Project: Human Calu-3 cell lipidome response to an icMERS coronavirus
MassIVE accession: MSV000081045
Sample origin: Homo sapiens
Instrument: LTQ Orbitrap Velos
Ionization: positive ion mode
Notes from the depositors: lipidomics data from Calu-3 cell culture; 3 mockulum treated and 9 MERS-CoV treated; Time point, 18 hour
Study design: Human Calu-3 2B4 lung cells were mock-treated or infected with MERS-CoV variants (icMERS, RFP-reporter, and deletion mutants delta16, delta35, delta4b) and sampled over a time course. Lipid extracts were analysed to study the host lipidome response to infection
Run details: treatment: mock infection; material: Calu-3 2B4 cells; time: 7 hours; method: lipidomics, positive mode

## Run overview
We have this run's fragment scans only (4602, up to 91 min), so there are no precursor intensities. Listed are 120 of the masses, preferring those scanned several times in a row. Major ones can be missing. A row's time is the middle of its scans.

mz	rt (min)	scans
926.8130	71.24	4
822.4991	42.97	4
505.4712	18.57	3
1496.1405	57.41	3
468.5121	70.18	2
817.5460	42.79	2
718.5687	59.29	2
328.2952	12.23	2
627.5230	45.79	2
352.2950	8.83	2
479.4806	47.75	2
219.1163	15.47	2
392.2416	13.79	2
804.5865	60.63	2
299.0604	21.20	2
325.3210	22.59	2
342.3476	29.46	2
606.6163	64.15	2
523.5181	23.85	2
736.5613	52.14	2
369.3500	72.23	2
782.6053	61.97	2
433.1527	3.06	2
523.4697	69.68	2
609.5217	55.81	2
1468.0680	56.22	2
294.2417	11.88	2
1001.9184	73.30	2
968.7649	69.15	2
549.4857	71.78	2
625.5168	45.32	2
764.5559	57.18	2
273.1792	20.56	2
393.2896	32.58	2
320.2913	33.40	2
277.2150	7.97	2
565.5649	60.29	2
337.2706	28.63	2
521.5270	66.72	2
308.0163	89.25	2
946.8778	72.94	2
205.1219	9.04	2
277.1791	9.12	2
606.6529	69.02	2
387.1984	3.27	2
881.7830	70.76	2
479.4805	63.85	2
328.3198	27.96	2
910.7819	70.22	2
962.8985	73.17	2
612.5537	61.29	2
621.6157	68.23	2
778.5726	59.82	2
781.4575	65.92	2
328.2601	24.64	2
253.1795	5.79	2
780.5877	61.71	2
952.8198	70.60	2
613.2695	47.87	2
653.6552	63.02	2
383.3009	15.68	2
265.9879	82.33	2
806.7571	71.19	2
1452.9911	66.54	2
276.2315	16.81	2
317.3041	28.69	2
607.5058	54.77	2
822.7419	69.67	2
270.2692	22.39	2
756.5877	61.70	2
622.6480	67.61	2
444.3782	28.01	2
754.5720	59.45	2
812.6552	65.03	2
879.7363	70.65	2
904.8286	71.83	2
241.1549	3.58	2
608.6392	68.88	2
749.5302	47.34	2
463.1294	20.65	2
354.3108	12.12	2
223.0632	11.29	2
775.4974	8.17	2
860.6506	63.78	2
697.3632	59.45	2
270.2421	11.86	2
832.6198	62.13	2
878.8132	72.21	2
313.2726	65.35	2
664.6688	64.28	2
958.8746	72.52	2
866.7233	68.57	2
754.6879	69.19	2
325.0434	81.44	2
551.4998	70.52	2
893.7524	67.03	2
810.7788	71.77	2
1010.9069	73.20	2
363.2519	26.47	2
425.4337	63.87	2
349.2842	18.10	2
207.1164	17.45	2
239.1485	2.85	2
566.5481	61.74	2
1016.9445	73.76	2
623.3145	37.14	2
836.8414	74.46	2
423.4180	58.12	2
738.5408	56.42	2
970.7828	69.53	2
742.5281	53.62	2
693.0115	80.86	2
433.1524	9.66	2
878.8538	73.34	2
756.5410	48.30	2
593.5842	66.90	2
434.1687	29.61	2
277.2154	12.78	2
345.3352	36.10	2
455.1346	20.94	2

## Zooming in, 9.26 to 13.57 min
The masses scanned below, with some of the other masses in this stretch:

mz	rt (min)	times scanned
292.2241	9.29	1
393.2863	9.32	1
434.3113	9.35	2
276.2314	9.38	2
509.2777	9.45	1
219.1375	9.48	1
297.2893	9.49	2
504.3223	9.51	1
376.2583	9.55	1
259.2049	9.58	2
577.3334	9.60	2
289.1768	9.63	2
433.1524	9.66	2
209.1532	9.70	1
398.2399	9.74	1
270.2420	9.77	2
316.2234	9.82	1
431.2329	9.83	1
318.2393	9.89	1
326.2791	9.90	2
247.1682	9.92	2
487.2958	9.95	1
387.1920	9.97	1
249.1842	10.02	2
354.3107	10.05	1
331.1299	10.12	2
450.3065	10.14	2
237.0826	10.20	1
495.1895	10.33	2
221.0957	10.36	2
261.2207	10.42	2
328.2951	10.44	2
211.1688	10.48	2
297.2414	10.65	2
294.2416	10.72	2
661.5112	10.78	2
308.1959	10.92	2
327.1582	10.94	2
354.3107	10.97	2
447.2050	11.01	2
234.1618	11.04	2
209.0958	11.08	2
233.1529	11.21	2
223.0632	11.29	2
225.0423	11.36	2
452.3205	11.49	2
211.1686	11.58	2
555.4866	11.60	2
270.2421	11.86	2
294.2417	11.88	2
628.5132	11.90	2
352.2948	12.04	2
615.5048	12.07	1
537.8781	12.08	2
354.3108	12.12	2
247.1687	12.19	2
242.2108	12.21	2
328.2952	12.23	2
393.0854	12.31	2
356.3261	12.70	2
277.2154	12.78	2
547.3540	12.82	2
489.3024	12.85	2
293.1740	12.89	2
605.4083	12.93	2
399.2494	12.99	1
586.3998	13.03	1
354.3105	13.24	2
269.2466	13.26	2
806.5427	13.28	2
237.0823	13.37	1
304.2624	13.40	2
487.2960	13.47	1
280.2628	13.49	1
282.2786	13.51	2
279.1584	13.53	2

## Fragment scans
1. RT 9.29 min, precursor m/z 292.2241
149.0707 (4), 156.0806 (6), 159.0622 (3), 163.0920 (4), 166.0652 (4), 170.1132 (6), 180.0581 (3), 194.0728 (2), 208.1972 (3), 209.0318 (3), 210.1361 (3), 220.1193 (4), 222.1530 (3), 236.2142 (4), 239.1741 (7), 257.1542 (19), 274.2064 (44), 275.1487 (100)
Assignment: Ion formula probably C16H31NNaO2+. Another ion of the same compound would help confirm this. Some main peaks are unassigned, so the spectrum may be mixed.

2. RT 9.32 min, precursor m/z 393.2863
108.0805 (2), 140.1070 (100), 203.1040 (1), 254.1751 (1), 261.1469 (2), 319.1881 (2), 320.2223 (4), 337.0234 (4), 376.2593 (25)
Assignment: Tentative formulas, best first: C21H37N4O3+, score 0.69; C24H38N2NaO+, score 0.16. The first would be C21H36N4O3 as [M+H]+. If C21H37N4O3+: assigned product ions: 376.2593 C21H34N3O3+, 320.2223 C19H30NO3+, 140.1070 C8H14NO+. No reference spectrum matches.

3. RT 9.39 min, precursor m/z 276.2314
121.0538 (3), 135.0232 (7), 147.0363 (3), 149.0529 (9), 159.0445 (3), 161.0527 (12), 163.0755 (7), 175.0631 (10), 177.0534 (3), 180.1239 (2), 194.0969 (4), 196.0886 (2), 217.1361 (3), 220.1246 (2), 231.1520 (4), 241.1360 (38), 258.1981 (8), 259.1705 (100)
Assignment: Composition C18H30NO+; not identified further. A better scan would help confirm this. Some main peaks are unassigned, so the spectrum may be mixed.

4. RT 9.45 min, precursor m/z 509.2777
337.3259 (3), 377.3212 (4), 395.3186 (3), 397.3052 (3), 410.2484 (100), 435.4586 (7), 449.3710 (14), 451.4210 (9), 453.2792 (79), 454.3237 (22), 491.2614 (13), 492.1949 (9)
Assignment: Composition C29H43NaO4P+; not identified further. Another ion of the same compound would help confirm this.

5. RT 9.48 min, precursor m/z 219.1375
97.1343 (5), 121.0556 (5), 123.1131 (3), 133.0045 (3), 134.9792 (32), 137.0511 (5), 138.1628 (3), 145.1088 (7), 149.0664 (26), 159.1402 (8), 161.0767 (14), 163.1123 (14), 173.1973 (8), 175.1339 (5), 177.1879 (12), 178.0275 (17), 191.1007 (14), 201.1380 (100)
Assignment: Ion formula probably C14H19O2+. A better scan would help confirm this. Some main peaks are unassigned, so the spectrum may be mixed.

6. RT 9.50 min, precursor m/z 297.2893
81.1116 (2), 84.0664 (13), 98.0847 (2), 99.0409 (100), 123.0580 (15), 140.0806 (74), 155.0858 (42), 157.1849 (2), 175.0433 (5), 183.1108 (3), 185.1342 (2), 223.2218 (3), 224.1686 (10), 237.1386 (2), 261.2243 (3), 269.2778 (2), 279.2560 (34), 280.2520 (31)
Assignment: Composition C18H37N2O+; not identified further. A better scan would help confirm this. Some main peaks are unassigned, so the spectrum may be mixed.

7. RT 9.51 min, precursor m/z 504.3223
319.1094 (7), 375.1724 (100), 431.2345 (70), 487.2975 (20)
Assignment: Ion formula probably C29H47NO4P+. (p = 0.59).
Peaks:
- 319.1094 C17H20O4P+
- 375.1724 C21H28O4P+
- 431.2345 C25H36O4P+
- 487.2975 C29H44O4P+
Chance of each structure for C29H43O4P [M+NH4]+:
- CC(C)(C)c1cc2c(c(C(C)(C)C)c1)OP(=O)(O)Oc1c(cc(C(C)(C)C)cc1C(C)(C)C)C2, p=47%
- none of these, p=53%

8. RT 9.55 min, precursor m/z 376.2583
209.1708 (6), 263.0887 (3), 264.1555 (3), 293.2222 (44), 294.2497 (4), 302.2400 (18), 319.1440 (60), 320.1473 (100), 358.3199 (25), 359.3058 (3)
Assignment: Ion formula probably C21H34N3O3+. Another ion of the same compound would help confirm this.

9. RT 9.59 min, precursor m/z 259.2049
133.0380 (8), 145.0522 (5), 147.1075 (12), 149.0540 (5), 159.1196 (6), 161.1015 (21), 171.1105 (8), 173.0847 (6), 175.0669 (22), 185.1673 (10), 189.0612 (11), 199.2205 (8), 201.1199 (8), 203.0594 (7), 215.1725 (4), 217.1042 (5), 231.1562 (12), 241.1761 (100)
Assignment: Composition C18H27O+; not identified further. A better scan would help confirm this. Some main peaks are unassigned, so the spectrum may be mixed.

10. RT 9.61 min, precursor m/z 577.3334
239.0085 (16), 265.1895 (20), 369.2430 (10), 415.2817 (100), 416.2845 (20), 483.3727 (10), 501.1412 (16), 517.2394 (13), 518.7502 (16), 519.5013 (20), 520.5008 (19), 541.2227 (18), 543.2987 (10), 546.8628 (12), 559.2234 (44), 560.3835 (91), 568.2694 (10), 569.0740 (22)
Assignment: Ion formula probably C30H50NaO9+. A better scan would help confirm this.

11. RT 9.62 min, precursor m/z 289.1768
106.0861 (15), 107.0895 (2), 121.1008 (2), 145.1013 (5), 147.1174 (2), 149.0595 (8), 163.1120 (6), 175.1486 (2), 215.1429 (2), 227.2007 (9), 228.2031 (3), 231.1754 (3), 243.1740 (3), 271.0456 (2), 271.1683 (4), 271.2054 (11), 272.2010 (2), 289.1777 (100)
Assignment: Losses from the precursor: H2O to 271.1683. By mass alone: 163.1120 C11H15O+, 147.1174 C11H15+, 121.1008 C9H13+, 106.0861 C4H12NO2+. No confident formula. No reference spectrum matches.

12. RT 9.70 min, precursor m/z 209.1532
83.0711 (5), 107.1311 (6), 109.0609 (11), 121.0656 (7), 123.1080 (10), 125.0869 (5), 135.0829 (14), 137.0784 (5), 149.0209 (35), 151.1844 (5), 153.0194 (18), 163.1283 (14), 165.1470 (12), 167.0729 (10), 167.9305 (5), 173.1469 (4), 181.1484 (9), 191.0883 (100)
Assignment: Composition C13H21O2+; not identified further. A better scan would help confirm this. Some main peaks are unassigned, so the spectrum may be mixed.

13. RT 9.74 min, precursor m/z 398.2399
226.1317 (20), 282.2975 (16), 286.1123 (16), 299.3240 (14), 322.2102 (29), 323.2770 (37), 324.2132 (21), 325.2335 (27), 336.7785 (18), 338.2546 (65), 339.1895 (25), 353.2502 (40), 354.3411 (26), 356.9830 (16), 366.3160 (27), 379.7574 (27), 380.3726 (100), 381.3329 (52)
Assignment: Ion formula probably C21H33N3NaO3+. Another ion of the same compound would help confirm this.

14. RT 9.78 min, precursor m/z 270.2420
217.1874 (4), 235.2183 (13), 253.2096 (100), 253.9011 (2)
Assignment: Composition C16H32NO2+; not identified further. A better scan would help confirm this. Some main peaks are unassigned, so the spectrum may be mixed.

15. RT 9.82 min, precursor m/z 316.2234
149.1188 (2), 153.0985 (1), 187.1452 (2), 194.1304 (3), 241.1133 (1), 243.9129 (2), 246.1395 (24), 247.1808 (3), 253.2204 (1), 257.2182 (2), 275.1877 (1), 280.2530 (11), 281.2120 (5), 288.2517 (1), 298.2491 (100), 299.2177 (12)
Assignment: Composition C18H31NNaO2+; not identified further. Another ion of the same compound would help confirm this.

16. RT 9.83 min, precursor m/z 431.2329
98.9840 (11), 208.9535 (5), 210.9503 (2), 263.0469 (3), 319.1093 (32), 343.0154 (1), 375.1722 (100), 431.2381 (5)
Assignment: Losses from the precursor: C4H8 to 375.1722. Tentative formulas, best first: C25H36O4P+, score 0.35. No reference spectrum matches.

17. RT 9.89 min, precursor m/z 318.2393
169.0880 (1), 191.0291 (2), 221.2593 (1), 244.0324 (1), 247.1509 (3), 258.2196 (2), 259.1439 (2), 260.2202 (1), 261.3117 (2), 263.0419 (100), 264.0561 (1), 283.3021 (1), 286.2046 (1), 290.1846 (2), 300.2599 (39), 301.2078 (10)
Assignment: Composition C18H33NNaO2+; not identified further. Another ion of the same compound would help confirm this. Some main peaks are unassigned, so the spectrum may be mixed.

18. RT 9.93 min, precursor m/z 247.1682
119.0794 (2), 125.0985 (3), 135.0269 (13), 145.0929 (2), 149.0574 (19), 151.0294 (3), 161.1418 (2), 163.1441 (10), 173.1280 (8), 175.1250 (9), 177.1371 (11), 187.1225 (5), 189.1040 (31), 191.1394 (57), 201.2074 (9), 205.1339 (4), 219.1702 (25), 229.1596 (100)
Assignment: Ion formula probably C16H23O2+. Some main peaks are unassigned, so the spectrum may be mixed.

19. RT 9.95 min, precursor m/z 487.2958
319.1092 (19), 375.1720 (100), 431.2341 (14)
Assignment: Tentatively CC(C)(C)c1cc2c(c(C(C)(C)C)c1)OP(=O)(O)Oc1c(cc(C(C)(C)C)cc1C(C)(C)C)C2 (C29H43O4P, [M+H]+). (p = 0.53).
Peaks:
- 319.1092 C17H20O4P+
- 375.1720 C21H28O4P+
- 431.2341 C25H36O4P+
Chance of each structure for C29H43O4P [M+H]+:
- CC(C)(C)c1cc2c(c(C(C)(C)C)c1)OP(=O)(O)Oc1c(cc(C(C)(C)C)cc1C(C)(C)C)C2, p=53%
- CC(C)(C)c1ccc2c(C(C)(C)C)c1Cc1c(C(C)(C)C)ccc(c1C(C)(C)C)OP(=O)(O)O2, p=4%
- COP1(=O)Oc2c(cc(C(C)(C)C)cc2C(C)(C)C)-c2cc(C(C)(C)C)cc(C(C)(C)C)c2O1, p=4%
- CC(C)(C)c1cc2c(c(C(C)(C)C)c1)Cc1c(cc(C(C)(C)C)cc1C(C)(C)C)OP(=O)(O)O2, p=4%
- none of these, p=35%

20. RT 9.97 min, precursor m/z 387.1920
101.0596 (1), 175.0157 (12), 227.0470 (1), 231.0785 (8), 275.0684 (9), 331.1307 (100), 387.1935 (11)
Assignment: Losses from the precursor: C4H8 to 331.1307. Tentative formulas, best first: C19H32O6P+, score 0.58; C24H28NaO3+, score 0.09. If C19H32O6P+: fragments: 331.1307 C15H24O6P+, 275.0684 C11H16O6P+, 231.0785 C10H16O4P+, 175.0157 C6H8O4P+. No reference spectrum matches.

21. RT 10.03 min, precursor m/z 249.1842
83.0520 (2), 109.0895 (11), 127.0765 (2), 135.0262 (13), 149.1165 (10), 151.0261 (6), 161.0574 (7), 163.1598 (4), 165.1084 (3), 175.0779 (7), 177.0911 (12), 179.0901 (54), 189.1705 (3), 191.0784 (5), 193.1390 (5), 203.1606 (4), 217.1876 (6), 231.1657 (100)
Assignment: Composition C16H25O2+; not identified further. A better scan would help confirm this. Some main peaks are unassigned, so the spectrum may be mixed.

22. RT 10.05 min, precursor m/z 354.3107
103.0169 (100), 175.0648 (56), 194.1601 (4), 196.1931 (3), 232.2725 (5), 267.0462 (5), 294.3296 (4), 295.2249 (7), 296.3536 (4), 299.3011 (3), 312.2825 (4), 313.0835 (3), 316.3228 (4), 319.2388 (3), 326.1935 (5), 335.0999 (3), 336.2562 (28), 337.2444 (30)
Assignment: Reads as siloxane background ion. A better scan would help confirm this. (p = 0.93)

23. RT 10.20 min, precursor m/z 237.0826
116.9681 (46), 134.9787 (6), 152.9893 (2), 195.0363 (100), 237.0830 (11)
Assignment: Reads as inorganic or metal-containing ion. (p = 0.93)

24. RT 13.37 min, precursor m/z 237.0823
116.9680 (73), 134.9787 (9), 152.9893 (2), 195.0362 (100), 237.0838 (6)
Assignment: Reads as inorganic or metal-containing ion. (p = 0.93)

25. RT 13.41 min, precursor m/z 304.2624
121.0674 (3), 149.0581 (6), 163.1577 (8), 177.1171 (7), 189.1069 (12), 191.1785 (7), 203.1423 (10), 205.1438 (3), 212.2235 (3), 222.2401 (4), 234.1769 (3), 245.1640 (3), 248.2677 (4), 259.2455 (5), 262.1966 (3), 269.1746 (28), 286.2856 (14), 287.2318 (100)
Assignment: Ion formula probably C20H34NO+.

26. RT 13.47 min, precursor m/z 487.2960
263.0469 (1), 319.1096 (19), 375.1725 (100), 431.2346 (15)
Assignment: Tentatively CC(C)(C)c1cc2c(c(C(C)(C)C)c1)OP(=O)(O)Oc1c(cc(C(C)(C)C)cc1C(C)(C)C)C2 (C29H43O4P, [M+H]+). (p = 0.54).
Peaks:
- 319.1096 C17H20O4P+
- 375.1725 C21H28O4P+
- 431.2346 C25H36O4P+
Chance of each structure for C29H43O4P [M+H]+:
- CC(C)(C)c1cc2c(c(C(C)(C)C)c1)OP(=O)(O)Oc1c(cc(C(C)(C)C)cc1C(C)(C)C)C2, p=54%
- CC(C)(C)c1ccc2c(C(C)(C)C)c1Cc1c(C(C)(C)C)ccc(c1C(C)(C)C)OP(=O)(O)O2, p=4%
- COP1(=O)Oc2c(cc(C(C)(C)C)cc2C(C)(C)C)-c2cc(C(C)(C)C)cc(C(C)(C)C)c2O1, p=4%
- CC(C)(C)c1cc2c(c(C(C)(C)C)c1)Cc1c(cc(C(C)(C)C)cc1C(C)(C)C)OP(=O)(O)O2, p=4%
- none of these, p=34%

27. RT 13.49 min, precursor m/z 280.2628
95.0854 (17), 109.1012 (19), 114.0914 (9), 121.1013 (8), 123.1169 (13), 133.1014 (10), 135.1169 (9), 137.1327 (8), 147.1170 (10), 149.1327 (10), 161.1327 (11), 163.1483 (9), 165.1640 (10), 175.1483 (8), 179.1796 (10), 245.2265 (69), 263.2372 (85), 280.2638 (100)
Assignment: Tentatively the lipid FA 18:2 amide (C18H33NO, [M+H]+). (p = 0.67).
Peaks:
- 95.0854 C7H11+
- 109.1012 C8H13+
- 114.0914 C6H12NO+
- 121.1013 C9H13+
- 123.1169 C9H15+
- 133.1014 C10H13+
- 135.1169 C10H15+
- 137.1327 C10H17+
- 147.1170 C11H15+
- 149.1327 C11H17+
- 163.1483 C12H19+
- 165.1640 C12H21+
- 179.1796 C13H23+
- 245.2265 C18H29+
- 263.2372 C18H31O+
- 280.2638 C18H34NO+ precursor

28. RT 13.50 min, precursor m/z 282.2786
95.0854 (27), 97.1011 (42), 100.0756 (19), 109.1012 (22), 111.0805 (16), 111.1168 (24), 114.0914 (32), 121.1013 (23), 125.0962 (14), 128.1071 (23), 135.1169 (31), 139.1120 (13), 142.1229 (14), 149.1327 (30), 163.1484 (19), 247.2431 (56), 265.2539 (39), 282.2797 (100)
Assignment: Tentatively the lipid FA 18:1 amide (C18H35NO, [M+H]+). (p = 0.56).
Peaks:
- 95.0854 C7H11+
- 97.1011 C7H13+
- 100.0756 C5H10NO+
- 109.1012 C8H13+
- 111.0805 C7H11O+
- 111.1168 C8H15+
- 114.0914 C6H12NO+
- 121.1013 C9H13+
- 125.0962 C8H13O+
- 128.1071 C7H14NO+
- 135.1169 C10H15+
- 139.1120 C9H15O+
- 142.1229 C8H16NO+
- 149.1327 C11H17+
- 247.2431 C18H31+
- 282.2797 C18H36NO+ precursor

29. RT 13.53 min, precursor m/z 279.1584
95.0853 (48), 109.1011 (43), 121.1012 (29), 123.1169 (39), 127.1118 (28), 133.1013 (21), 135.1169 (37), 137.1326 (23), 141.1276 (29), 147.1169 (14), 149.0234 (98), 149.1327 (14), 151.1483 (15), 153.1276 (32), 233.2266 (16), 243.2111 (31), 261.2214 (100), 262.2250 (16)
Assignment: Composition C16H23O4+; not identified further. (p = 1.00). Class: Benzene and substituted derivatives.
Peaks:
- 95.0853 C7H11+
- 109.1011 C8H13+
- 121.1012 C9H13+
- 123.1169 C9H15+
- 127.1118 C8H15O+
- 133.1013 C10H13+
- 135.1169 C10H15+
- 137.1326 C10H17+
- 141.1276 C9H17O+
- 147.1169 C11H15+
- 149.0234 C8H5O3+
- 149.1327 C11H17+
- 151.1483 C11H19+
- 153.1276 C10H17O+

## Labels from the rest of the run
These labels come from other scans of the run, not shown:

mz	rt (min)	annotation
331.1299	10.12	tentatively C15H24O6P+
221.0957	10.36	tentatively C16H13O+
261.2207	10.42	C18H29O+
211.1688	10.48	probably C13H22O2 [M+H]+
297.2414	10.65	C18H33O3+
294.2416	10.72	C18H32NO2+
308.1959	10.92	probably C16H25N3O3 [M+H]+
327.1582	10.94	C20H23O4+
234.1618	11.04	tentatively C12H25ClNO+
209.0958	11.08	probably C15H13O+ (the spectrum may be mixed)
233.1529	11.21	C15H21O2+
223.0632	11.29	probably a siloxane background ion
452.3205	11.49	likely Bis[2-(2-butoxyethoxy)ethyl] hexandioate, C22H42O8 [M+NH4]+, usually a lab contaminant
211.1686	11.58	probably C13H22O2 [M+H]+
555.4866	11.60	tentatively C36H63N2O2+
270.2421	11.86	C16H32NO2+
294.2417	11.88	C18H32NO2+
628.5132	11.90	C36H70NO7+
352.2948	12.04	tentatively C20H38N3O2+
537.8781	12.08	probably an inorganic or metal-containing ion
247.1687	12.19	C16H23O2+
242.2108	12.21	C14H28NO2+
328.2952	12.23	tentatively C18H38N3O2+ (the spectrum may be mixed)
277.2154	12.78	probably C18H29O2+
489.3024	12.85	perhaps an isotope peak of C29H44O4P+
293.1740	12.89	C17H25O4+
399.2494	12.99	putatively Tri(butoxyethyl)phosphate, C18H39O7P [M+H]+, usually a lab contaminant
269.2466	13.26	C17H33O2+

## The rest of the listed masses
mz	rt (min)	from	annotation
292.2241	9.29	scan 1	tentatively C16H31NNaO2+ (the spectrum may be mixed)
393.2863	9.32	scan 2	unassigned
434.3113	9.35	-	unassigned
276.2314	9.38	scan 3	probably C18H30NO+ (the spectrum may be mixed)
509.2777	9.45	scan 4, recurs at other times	probably C29H43NaO4P+ (perhaps background, or a peak's tail)
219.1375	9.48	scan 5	tentatively C14H19O2+ (the spectrum may be mixed)
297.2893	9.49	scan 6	probably C18H37N2O+ (the spectrum may be mixed)
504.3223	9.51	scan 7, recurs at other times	tentatively C29H47NO4P+ (perhaps background, or a peak's tail)
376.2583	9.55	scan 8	tentatively C21H34N3O3+
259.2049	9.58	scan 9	probably C18H27O+ (the spectrum may be mixed)
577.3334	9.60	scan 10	tentatively C30H50NaO9+
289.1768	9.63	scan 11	unassigned
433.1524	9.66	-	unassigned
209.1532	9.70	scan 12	probably C13H21O2+ (the spectrum may be mixed)
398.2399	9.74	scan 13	tentatively C21H33N3NaO3+
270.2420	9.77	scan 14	probably C16H32NO2+ (the spectrum may be mixed)
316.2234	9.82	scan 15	probably C18H31NNaO2+
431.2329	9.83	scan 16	unassigned
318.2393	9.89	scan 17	probably C18H33NNaO2+ (the spectrum may be mixed)
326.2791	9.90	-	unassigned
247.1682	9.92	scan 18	tentatively C16H23O2+ (the spectrum may be mixed)
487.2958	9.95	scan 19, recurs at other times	tentatively CC(C)(C)c1cc2c(c(C(C)(C)C)c1)OP(=O)(O)Oc1c(cc(C(C)(C)C)cc1C(C)(C)C)C2, C29H43O4P [M+H]+, usually a lab contaminant (perhaps background, or a peak's tail)
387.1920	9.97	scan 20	unassigned
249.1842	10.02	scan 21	probably C16H25O2+ (the spectrum may be mixed)
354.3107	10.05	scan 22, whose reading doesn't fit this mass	unassigned
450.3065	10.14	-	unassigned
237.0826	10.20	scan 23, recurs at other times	probably an inorganic or metal-containing ion (perhaps background, or a peak's tail)
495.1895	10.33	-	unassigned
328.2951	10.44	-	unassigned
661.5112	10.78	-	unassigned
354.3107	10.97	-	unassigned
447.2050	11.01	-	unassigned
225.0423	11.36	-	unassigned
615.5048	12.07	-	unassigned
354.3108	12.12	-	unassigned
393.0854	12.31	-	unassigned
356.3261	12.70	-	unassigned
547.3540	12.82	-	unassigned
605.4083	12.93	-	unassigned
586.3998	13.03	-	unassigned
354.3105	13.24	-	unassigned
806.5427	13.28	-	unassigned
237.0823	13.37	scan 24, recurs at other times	probably an inorganic or metal-containing ion (perhaps background, or a peak's tail)
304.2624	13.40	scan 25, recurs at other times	tentatively C20H34NO+ (perhaps background, or a peak's tail)
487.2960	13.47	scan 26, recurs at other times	tentatively CC(C)(C)c1cc2c(c(C(C)(C)C)c1)OP(=O)(O)Oc1c(cc(C(C)(C)C)cc1C(C)(C)C)C2, C29H43O4P [M+H]+, usually a lab contaminant (perhaps background, or a peak's tail)
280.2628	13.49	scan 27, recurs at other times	tentatively FA 18:2 amide, C18H33NO [M+H]+ (perhaps background, or a peak's tail)
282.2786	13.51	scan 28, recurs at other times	tentatively FA 18:1 amide, C18H35NO [M+H]+, usually a lab contaminant (perhaps background, or a peak's tail)
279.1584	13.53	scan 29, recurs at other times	C16H23O4+ (perhaps background, or a peak's tail)